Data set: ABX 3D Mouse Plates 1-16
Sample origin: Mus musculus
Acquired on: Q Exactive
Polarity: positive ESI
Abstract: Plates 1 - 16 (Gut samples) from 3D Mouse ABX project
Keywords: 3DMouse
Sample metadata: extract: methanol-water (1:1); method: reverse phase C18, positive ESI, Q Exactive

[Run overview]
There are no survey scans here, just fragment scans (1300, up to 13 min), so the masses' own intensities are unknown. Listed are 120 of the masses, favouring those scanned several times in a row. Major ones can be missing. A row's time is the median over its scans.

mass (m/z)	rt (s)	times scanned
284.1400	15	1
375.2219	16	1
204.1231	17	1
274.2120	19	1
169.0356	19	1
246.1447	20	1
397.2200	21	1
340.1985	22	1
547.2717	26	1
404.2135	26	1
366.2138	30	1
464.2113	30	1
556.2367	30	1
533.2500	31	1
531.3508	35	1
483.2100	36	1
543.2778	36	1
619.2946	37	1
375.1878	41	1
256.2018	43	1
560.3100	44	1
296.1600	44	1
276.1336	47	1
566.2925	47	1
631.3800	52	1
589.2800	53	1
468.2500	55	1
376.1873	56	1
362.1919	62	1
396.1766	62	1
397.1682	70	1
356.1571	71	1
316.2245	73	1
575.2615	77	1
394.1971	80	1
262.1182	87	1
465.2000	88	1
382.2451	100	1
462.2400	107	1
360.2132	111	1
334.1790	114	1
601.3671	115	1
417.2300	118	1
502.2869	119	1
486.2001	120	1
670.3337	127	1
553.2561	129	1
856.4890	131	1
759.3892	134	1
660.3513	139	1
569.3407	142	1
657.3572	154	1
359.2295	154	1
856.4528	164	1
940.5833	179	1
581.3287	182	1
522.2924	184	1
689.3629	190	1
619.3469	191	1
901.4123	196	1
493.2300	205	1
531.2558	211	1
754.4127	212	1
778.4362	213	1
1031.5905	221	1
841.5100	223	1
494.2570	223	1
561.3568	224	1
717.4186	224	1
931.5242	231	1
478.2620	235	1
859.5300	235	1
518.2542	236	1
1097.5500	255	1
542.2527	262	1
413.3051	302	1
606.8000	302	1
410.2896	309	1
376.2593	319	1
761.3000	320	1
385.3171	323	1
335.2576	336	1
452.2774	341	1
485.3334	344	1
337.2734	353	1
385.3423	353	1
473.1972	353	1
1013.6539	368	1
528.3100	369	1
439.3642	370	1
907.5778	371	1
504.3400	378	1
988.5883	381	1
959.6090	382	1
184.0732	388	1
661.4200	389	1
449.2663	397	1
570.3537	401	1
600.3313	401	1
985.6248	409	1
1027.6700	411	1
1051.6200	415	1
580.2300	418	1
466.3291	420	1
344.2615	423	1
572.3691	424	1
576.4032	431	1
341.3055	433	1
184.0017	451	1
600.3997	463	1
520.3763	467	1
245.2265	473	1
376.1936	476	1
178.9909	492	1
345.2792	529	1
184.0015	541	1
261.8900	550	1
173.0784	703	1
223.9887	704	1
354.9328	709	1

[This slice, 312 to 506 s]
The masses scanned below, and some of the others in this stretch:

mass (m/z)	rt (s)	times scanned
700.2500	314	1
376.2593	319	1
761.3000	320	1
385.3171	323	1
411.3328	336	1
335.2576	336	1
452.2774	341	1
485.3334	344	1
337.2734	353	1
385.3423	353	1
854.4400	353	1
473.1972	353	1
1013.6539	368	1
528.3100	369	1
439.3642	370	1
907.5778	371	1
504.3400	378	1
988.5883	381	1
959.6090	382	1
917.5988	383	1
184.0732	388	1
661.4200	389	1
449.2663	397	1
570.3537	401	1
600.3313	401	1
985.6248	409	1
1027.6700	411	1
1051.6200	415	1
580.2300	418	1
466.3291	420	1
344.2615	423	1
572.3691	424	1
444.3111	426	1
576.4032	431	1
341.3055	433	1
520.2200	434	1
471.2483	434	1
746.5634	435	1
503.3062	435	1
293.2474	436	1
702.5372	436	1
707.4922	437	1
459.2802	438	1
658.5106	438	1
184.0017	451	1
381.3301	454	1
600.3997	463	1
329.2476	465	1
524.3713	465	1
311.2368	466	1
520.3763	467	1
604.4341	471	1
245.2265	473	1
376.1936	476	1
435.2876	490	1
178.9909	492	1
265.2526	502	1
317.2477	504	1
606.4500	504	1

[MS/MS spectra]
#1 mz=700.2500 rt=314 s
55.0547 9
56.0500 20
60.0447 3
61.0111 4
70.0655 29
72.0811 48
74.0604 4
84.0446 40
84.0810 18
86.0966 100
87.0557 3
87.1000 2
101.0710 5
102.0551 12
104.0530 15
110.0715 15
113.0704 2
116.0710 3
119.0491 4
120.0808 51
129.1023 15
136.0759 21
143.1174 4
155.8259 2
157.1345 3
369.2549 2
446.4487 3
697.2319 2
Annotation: Small ions: 136.0759 C8H10NO+, 120.0808 C8H10N+, 110.0715 C5H8N3+, 102.0551 C4H8NO2+, 101.0710 C4H9N2O+, 86.0966 C5H12N+, 84.0810 C5H10N+, 84.0446 C4H6NO+, 72.0811 C4H10N+, 70.0655 C4H8N+, 56.0500 C3H6N+, 55.0547 C4H7+. Candidate ion formulas, none certain: C37H38N3O11+, score 0.12; C29H42N5O13S+, score 0.10.

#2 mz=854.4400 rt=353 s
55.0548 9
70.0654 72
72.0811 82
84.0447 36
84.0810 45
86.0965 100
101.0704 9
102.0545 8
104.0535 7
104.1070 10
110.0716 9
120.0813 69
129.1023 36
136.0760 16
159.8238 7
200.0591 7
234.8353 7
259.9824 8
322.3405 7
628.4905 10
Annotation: Small ions: 136.0760 C8H10NO+, 120.0813 C8H10N+, 110.0716 C5H8N3+, 104.1070 C5H14NO+, 102.0545 C4H8NO2+, 101.0704 C4H9N2O+, 86.0965 C5H12N+, 84.0810 C5H10N+, 84.0447 C4H6NO+, 72.0811 C4H10N+, 70.0654 C4H8N+, 55.0548 C4H7+.

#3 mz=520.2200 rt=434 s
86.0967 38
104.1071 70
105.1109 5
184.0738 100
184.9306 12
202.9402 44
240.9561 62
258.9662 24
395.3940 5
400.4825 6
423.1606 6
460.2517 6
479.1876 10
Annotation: Small ions: 104.1071 C5H14NO+, 86.0967 C5H12N+.

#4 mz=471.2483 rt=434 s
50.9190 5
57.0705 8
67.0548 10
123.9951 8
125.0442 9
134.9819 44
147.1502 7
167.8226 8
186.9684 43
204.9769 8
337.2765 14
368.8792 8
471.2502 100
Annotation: The ion is C22H41NaO7P+. This scan alone may not settle the call.

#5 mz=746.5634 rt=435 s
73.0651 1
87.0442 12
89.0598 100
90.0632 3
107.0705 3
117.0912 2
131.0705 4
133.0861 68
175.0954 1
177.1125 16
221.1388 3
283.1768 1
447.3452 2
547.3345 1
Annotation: Likely formula C37H76O13 ([M+NH4]+, ion C37H80NO13+). Likely class: Organooxygen compounds.
Chance of each structure for C37H76O13 [M+NH4]+:
- CCCCCCCCCCCCCOCCOCCOCCOCCOCCOCCOCCOCCOCCOCCOCCOCCO, p=0.46
- CC(C)CCCCCCCCCCOCCOCCOCCOCCOCCOCCOCCOCCOCCOCCOCCOCCO, p=0.04
- other, p=0.50
Annotated peaks:
- 177.1125: C8H17O4+
- 133.0861: C6H13O3+
- 89.0598: C4H9O2+
- 87.0442: C4H7O2+

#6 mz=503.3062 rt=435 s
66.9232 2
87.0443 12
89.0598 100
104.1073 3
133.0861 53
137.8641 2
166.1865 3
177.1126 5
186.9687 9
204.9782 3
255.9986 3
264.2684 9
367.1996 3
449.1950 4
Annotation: Tentatively undecaethylene glycol, OCCOCCOCCOCCOCCOCCOCCOCCOCCOCCOCCO (C22H46O12, [M+H]+). Likely class: Organooxygen compounds.
Chance of each structure for C22H46O12 [M+H]+:
- undecaethylene glycol, OCCOCCOCCOCCOCCOCCOCCOCCOCCOCCOCCO, p=0.70
- other, p=0.30
Annotated peaks:
- 177.1126: C8H17O4+
- 133.0861: C6H13O3+
- 89.0598: C4H9O2+
- 87.0443: C4H7O2+

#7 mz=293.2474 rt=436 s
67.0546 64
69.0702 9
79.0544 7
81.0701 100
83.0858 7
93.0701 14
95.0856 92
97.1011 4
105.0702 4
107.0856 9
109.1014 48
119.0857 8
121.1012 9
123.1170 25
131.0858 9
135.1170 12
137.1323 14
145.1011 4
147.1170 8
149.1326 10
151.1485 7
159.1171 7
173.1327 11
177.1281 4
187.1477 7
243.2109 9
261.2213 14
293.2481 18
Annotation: Tentatively the lipid FA 18:3 methyl ester (C19H32O2, [M+H]+).
Annotated peaks:
- 293.2481: C19H33O2+ (precursor)
- 261.2213: C18H29O+ loss of CH4O
- 243.2109: C18H27+
- 177.1281: C12H17O+
- 159.1171: C12H15+
- 151.1485: C11H19+
- 149.1326: C11H17+
- 147.1170: C11H15+
- 137.1323: C10H17+
- 135.1170: C10H15+
- 131.0858: C10H11+
- 123.1170: C9H15+
- 121.1012: C9H13+
- 119.0857: C9H11+
- 109.1014: C8H13+
- 107.0856: C8H11+
- 95.0856: C7H11+
- 93.0701: C7H9+
- 83.0858: C6H11+
- 81.0701: C6H9+
- 79.0544: C6H7+
- 69.0702: C5H9+
- 67.0546: C5H7+

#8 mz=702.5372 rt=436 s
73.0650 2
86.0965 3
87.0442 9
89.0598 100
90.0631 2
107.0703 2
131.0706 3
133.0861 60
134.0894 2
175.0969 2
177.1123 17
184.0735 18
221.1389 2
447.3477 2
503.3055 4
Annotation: Likely formula C35H72O12 ([M+NH4]+, ion C35H76NO12+). Likely class: Organooxygen compounds.
Chance of each structure for C35H72O12 [M+NH4]+:
- CCCCCCCCCCCCCOCCOCCOCCOCCOCCOCCOCCOCCOCCOCCOCCO, p=0.46
- CC(C)CCCCCCCCCCOCCOCCOCCOCCOCCOCCOCCOCCOCCOCCOCCO, p=0.04
- other, p=0.50
Annotated peaks:
- 177.1123: C8H17O4+
- 133.0861: C6H13O3+
- 89.0598: C4H9O2+
- 87.0442: C4H7O2+

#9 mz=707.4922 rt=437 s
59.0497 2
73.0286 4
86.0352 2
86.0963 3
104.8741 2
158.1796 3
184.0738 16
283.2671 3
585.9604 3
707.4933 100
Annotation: Comes out with scan 8, and the two masses fit one molecule, C35H72O12, as [M+NH4]+ there and [M+Na]+ here. From this scan alone: Small ions: 86.0963 C5H12N+, 73.0286 C3H5O2+, 59.0497 C3H7O+.

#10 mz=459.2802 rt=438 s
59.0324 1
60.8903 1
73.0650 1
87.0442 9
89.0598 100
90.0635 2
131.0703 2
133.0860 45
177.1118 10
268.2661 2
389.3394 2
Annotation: Tentatively decaethylene glycol, OCCOCCOCCOCCOCCOCCOCCOCCOCCOCCO (C20H42O11, [M+H]+). Likely class: Organooxygen compounds.
Chance of each structure for C20H42O11 [M+H]+:
- decaethylene glycol, OCCOCCOCCOCCOCCOCCOCCOCCOCCOCCO, p=0.56
- other, p=0.44
Annotated peaks:
- 177.1118: C8H17O4+
- 133.0860: C6H13O3+
- 89.0598: C4H9O2+
- 87.0442: C4H7O2+

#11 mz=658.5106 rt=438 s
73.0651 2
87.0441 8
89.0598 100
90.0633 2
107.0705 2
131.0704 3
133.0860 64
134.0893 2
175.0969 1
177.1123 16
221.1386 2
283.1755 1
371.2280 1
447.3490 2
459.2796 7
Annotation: Likely formula C33H68O11 ([M+NH4]+, ion C33H72NO11+). Likely class: Organooxygen compounds.
Chance of each structure for C33H68O11 [M+NH4]+:
- C13-Alcohol-10-ethoxylate, CCCCCCCCCCCCCOCCOCCOCCOCCOCCOCCOCCOCCOCCOCCO, p=0.23
- CCCCCCCCCCCC(C)OCCOCCOCCOCCOCCOCCOCCOCCOCCOCCO, p=0.20
- CC(C)CCCCCCCCCCOCCOCCOCCOCCOCCOCCOCCOCCOCCOCCO, p=0.05
- other, p=0.52
Annotated peaks:
- 459.2796: C20H43O11+
- 177.1123: C8H17O4+
- 133.0860: C6H13O3+
- 89.0598: C4H9O2+
- 87.0441: C4H7O2+

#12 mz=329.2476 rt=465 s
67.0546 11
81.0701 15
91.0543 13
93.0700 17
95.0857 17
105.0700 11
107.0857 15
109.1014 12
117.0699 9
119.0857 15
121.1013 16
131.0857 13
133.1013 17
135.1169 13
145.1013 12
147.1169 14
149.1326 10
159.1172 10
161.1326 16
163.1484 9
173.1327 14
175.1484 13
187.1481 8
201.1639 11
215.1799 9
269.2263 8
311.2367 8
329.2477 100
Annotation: The ion is C22H33O2+. Likely class: Fatty Acyls.
Annotated peaks:
- 329.2477: C22H33O2+ (precursor)
- 311.2367: C22H31O+ loss of H2O
- 269.2263: C20H29+ loss of C2H4O2
- 215.1799: C16H23+
- 201.1639: C15H21+
- 187.1481: C14H19+
- 175.1484: C13H19+
- 173.1327: C13H17+
- 163.1484: C12H19+
- 161.1326: C12H17+
- 159.1172: C12H15+
- 149.1326: C11H17+
- 147.1169: C11H15+
- 145.1013: C11H13+
- 135.1169: C10H15+
- 133.1013: C10H13+
- 131.0857: C10H11+
- 121.1013: C9H13+
- 119.0857: C9H11+
- 117.0699: C9H9+
- 109.1014: C8H13+
- 107.0857: C8H11+
- 105.0700: C8H9+
- 95.0857: C7H11+
- 93.0700: C7H9+
- 91.0543: C7H7+
- 81.0701: C6H9+
- 67.0546: C5H7+

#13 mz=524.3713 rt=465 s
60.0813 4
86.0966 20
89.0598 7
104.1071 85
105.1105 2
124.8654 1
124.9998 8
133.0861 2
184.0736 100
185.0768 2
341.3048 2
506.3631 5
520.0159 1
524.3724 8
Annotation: Lipid: LPC 18:0 (C26H54NO7P, [M+H]+). The spectrum gives chain length, not branching or attachment site.
Annotated peaks:
- 524.3724: C26H55NO7P+ (precursor)
- 506.3631: C26H53NO6P+ loss of H2O
- 184.0736: C5H15NO4P+
- 124.9998: C2H6O4P+
- 104.1071: C5H14NO+
- 86.0966: C5H12N+
- 60.0813: C3H10N+

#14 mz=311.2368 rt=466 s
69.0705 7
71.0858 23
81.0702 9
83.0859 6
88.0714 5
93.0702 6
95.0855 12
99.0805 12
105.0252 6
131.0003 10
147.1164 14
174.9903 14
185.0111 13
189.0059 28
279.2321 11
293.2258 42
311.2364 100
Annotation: The ion is C22H31O+.
Annotated peaks:
- 311.2364: C22H31O+ (precursor)
- 293.2258: C22H29+ loss of H2O
- 147.1164: C11H15+
- 99.0805: C6H11O+
- 95.0855: C7H11+
- 93.0702: C7H9+
- 83.0859: C6H11+
- 81.0702: C6H9+
- 71.0858: C5H11+
- 69.0705: C5H9+

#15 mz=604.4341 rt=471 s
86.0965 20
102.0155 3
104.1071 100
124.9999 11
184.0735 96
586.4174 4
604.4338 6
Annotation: lysophosphatidylcholine; LPC 24:2; C32H62NO7P; [M+H]+.
Annotated peaks:
- 604.4338: C32H63NO7P+ (precursor)
- 184.0735: C5H15NO4P+
- 124.9999: C2H6O4P+
- 104.1071: C5H14NO+
- 86.0965: C5H12N+

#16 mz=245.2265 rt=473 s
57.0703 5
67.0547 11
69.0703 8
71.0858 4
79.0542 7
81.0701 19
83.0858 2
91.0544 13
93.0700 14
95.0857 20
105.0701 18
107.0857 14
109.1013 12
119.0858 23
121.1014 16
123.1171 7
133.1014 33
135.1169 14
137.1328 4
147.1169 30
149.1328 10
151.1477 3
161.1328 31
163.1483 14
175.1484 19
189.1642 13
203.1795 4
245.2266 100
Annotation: The ion is C18H29+.
Annotated peaks:
- 245.2266: C18H29+ (precursor)
- 203.1795: C15H23+ loss of C3H6
- 189.1642: C14H21+ loss of C4H8
- 175.1484: C13H19+ loss of C5H10
- 163.1483: C12H19+ loss of C6H10
- 161.1328: C12H17+ loss of C6H12
- 151.1477: C11H19+ loss of C7H10
- 149.1328: C11H17+ loss of C7H12
- 147.1169: C11H15+ loss of C7H14
- 137.1328: C10H17+
- 135.1169: C10H15+
- 133.1014: C10H13+
- 123.1171: C9H15+
- 121.1014: C9H13+
- 119.0858: C9H11+
- 109.1013: C8H13+
- 107.0857: C8H11+
- 105.0701: C8H9+
- 95.0857: C7H11+
- 93.0700: C7H9+
- 91.0544: C7H7+
- 83.0858: C6H11+
- 81.0701: C6H9+
- 79.0542: C6H7+
- 71.0858: C5H11+
- 69.0703: C5H9+
- 67.0547: C5H7+
- 57.0703: C4H9+

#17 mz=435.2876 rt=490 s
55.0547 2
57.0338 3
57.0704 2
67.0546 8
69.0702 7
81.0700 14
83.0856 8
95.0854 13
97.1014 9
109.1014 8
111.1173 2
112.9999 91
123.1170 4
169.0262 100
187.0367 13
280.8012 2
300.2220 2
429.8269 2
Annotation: Likely formula C22H43O6P ([M+H]+, ion C22H44O6P+).
Chance of each structure for C22H43O6P [M+H]+:
- CCCCCCCCC=CCCCCCCC=COCC(O)COP(=O)(O)OC (in silico), p=0.15
- other, p=0.85
Annotated peaks:
- 187.0367: C4H12O6P+
- 169.0262: C4H10O5P+
- 123.1170: C9H15+
- 112.9999: CH6O4P+
- 109.1014: C8H13+
- 97.1014: C7H13+
- 95.0854: C7H11+
- 83.0856: C6H11+
- 81.0700: C6H9+
- 69.0702: C5H9+
- 67.0546: C5H7+

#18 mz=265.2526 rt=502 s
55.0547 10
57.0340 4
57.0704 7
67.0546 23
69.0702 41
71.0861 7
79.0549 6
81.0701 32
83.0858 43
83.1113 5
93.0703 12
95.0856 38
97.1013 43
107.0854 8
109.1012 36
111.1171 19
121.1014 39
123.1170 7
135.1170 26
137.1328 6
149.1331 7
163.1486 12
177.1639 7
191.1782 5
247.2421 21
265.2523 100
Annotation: C18H34O2, seen as [M+H-H2O]+: FA 18:1. Double-bond position and branching are not determined.
Annotated peaks:
- 265.2523: C18H33O+ (precursor)
- 247.2421: C18H31+ loss of H2O
- 177.1639: C13H21+ loss of C5H12O
- 163.1486: C12H19+
- 149.1331: C11H17+
- 137.1328: C10H17+
- 135.1170: C10H15+
- 123.1170: C9H15+
- 121.1014: C9H13+
- 111.1171: C8H15+
- 109.1012: C8H13+
- 107.0854: C8H11+
- 97.1013: C7H13+
- 95.0856: C7H11+
- 93.0703: C7H9+
- 83.0858: C6H11+
- 81.0701: C6H9+
- 79.0549: C6H7+
- 71.0861: C5H11+
- 69.0702: C5H9+
- 67.0546: C5H7+
- 57.0704: C4H9+
- 57.0340: C3H5O+
- 55.0547: C4H7+

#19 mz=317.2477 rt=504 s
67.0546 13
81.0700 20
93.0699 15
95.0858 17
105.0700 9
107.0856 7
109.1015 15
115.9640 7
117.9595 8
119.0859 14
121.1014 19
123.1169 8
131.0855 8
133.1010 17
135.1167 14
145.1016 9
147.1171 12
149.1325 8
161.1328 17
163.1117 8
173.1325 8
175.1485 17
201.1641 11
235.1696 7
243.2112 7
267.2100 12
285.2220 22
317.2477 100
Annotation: The ion is C21H33O2+.
Annotated peaks:
- 317.2477: C21H33O2+ (precursor)
- 285.2220: C20H29O+ loss of CH4O
- 267.2100: C20H27+
- 243.2112: C18H27+ loss of C3H6O2
- 235.1696: C15H23O2+ loss of C6H10
- 201.1641: C15H21+
- 175.1485: C13H19+
- 173.1325: C13H17+
- 163.1117: C11H15O+
- 161.1328: C12H17+
- 149.1325: C11H17+
- 147.1171: C11H15+
- 145.1016: C11H13+
- 135.1167: C10H15+
- 133.1010: C10H13+
- 131.0855: C10H11+
- 123.1169: C9H15+
- 121.1014: C9H13+
- 119.0859: C9H11+
- 109.1015: C8H13+
- 107.0856: C8H11+
- 105.0700: C8H9+
- 95.0858: C7H11+
- 93.0699: C7H9+
- 81.0700: C6H9+
- 67.0546: C5H7+

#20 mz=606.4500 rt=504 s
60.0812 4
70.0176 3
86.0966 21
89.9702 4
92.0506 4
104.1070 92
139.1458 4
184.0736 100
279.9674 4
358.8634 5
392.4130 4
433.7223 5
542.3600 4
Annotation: Level 3: LPC 24:1 | C32H64NO7P | [M+H]+. The chain is known only by its carbons and double bonds.
Annotated peaks:
- 184.0736: C5H15NO4P+
- 104.1070: C5H14NO+
- 86.0966: C5H12N+

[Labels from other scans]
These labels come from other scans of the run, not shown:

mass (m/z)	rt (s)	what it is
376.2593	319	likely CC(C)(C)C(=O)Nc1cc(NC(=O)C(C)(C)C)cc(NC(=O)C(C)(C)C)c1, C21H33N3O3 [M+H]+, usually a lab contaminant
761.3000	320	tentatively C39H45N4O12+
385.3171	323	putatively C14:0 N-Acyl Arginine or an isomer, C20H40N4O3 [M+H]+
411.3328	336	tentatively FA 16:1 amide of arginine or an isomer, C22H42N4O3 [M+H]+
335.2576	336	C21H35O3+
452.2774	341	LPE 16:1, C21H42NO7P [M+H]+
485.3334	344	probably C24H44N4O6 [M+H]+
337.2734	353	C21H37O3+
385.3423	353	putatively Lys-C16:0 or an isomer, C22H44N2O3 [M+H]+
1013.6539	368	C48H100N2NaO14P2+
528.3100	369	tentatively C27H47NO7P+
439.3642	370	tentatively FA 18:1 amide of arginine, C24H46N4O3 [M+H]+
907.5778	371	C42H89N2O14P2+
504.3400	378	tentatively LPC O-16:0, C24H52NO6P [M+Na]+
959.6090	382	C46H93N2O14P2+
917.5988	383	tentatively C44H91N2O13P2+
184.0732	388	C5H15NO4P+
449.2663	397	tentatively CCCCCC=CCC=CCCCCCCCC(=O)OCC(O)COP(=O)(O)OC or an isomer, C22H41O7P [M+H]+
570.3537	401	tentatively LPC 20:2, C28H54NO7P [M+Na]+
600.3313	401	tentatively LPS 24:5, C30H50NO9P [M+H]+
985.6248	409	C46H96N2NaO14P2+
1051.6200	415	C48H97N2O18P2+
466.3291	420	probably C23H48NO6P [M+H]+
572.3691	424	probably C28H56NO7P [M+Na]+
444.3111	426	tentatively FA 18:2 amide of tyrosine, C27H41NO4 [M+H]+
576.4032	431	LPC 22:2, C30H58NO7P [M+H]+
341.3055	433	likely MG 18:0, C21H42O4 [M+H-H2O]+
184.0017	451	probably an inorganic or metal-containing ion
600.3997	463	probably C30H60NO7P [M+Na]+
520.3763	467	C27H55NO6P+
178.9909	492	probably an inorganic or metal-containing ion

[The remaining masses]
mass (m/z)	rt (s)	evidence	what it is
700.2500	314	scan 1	not assigned
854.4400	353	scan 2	not assigned
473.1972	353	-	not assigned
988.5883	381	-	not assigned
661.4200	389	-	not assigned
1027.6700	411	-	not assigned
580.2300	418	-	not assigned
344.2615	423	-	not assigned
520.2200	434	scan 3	not assigned
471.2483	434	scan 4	probably C22H41NaO7P+
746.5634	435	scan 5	probably C37H76O13 [M+NH4]+
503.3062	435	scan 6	tentatively undecaethylene glycol, C22H46O12 [M+H]+, usually a lab contaminant
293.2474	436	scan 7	tentatively FA 18:3 methyl ester, C19H32O2 [M+H]+
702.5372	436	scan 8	probably C35H72O12 [M+NH4]+
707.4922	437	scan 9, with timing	probably [M+Na]+ of the molecule that gives 702.5372 (C35H72O12)
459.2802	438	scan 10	tentatively decaethylene glycol, C20H42O11 [M+H]+, usually a lab contaminant
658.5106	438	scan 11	probably C33H68O11 [M+NH4]+
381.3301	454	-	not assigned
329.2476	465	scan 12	C22H33O2+
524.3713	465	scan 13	LPC 18:0, C26H54NO7P [M+H]+
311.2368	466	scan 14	C22H31O+
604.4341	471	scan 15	LPC 24:2, C32H62NO7P [M+H]+
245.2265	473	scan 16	C18H29+
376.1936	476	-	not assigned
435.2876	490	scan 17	probably C22H43O6P [M+H]+
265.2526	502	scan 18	putatively FA 18:1, C18H34O2 [M+H-H2O]+
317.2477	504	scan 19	C21H33O2+
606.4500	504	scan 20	LPC 24:1, C32H64NO7P [M+H]+

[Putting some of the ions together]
- At 436 s, 2 masses probably come from one molecule, C35H72O12: 702.5372 [M+NH4]+ and 707.4922 [M+Na]+.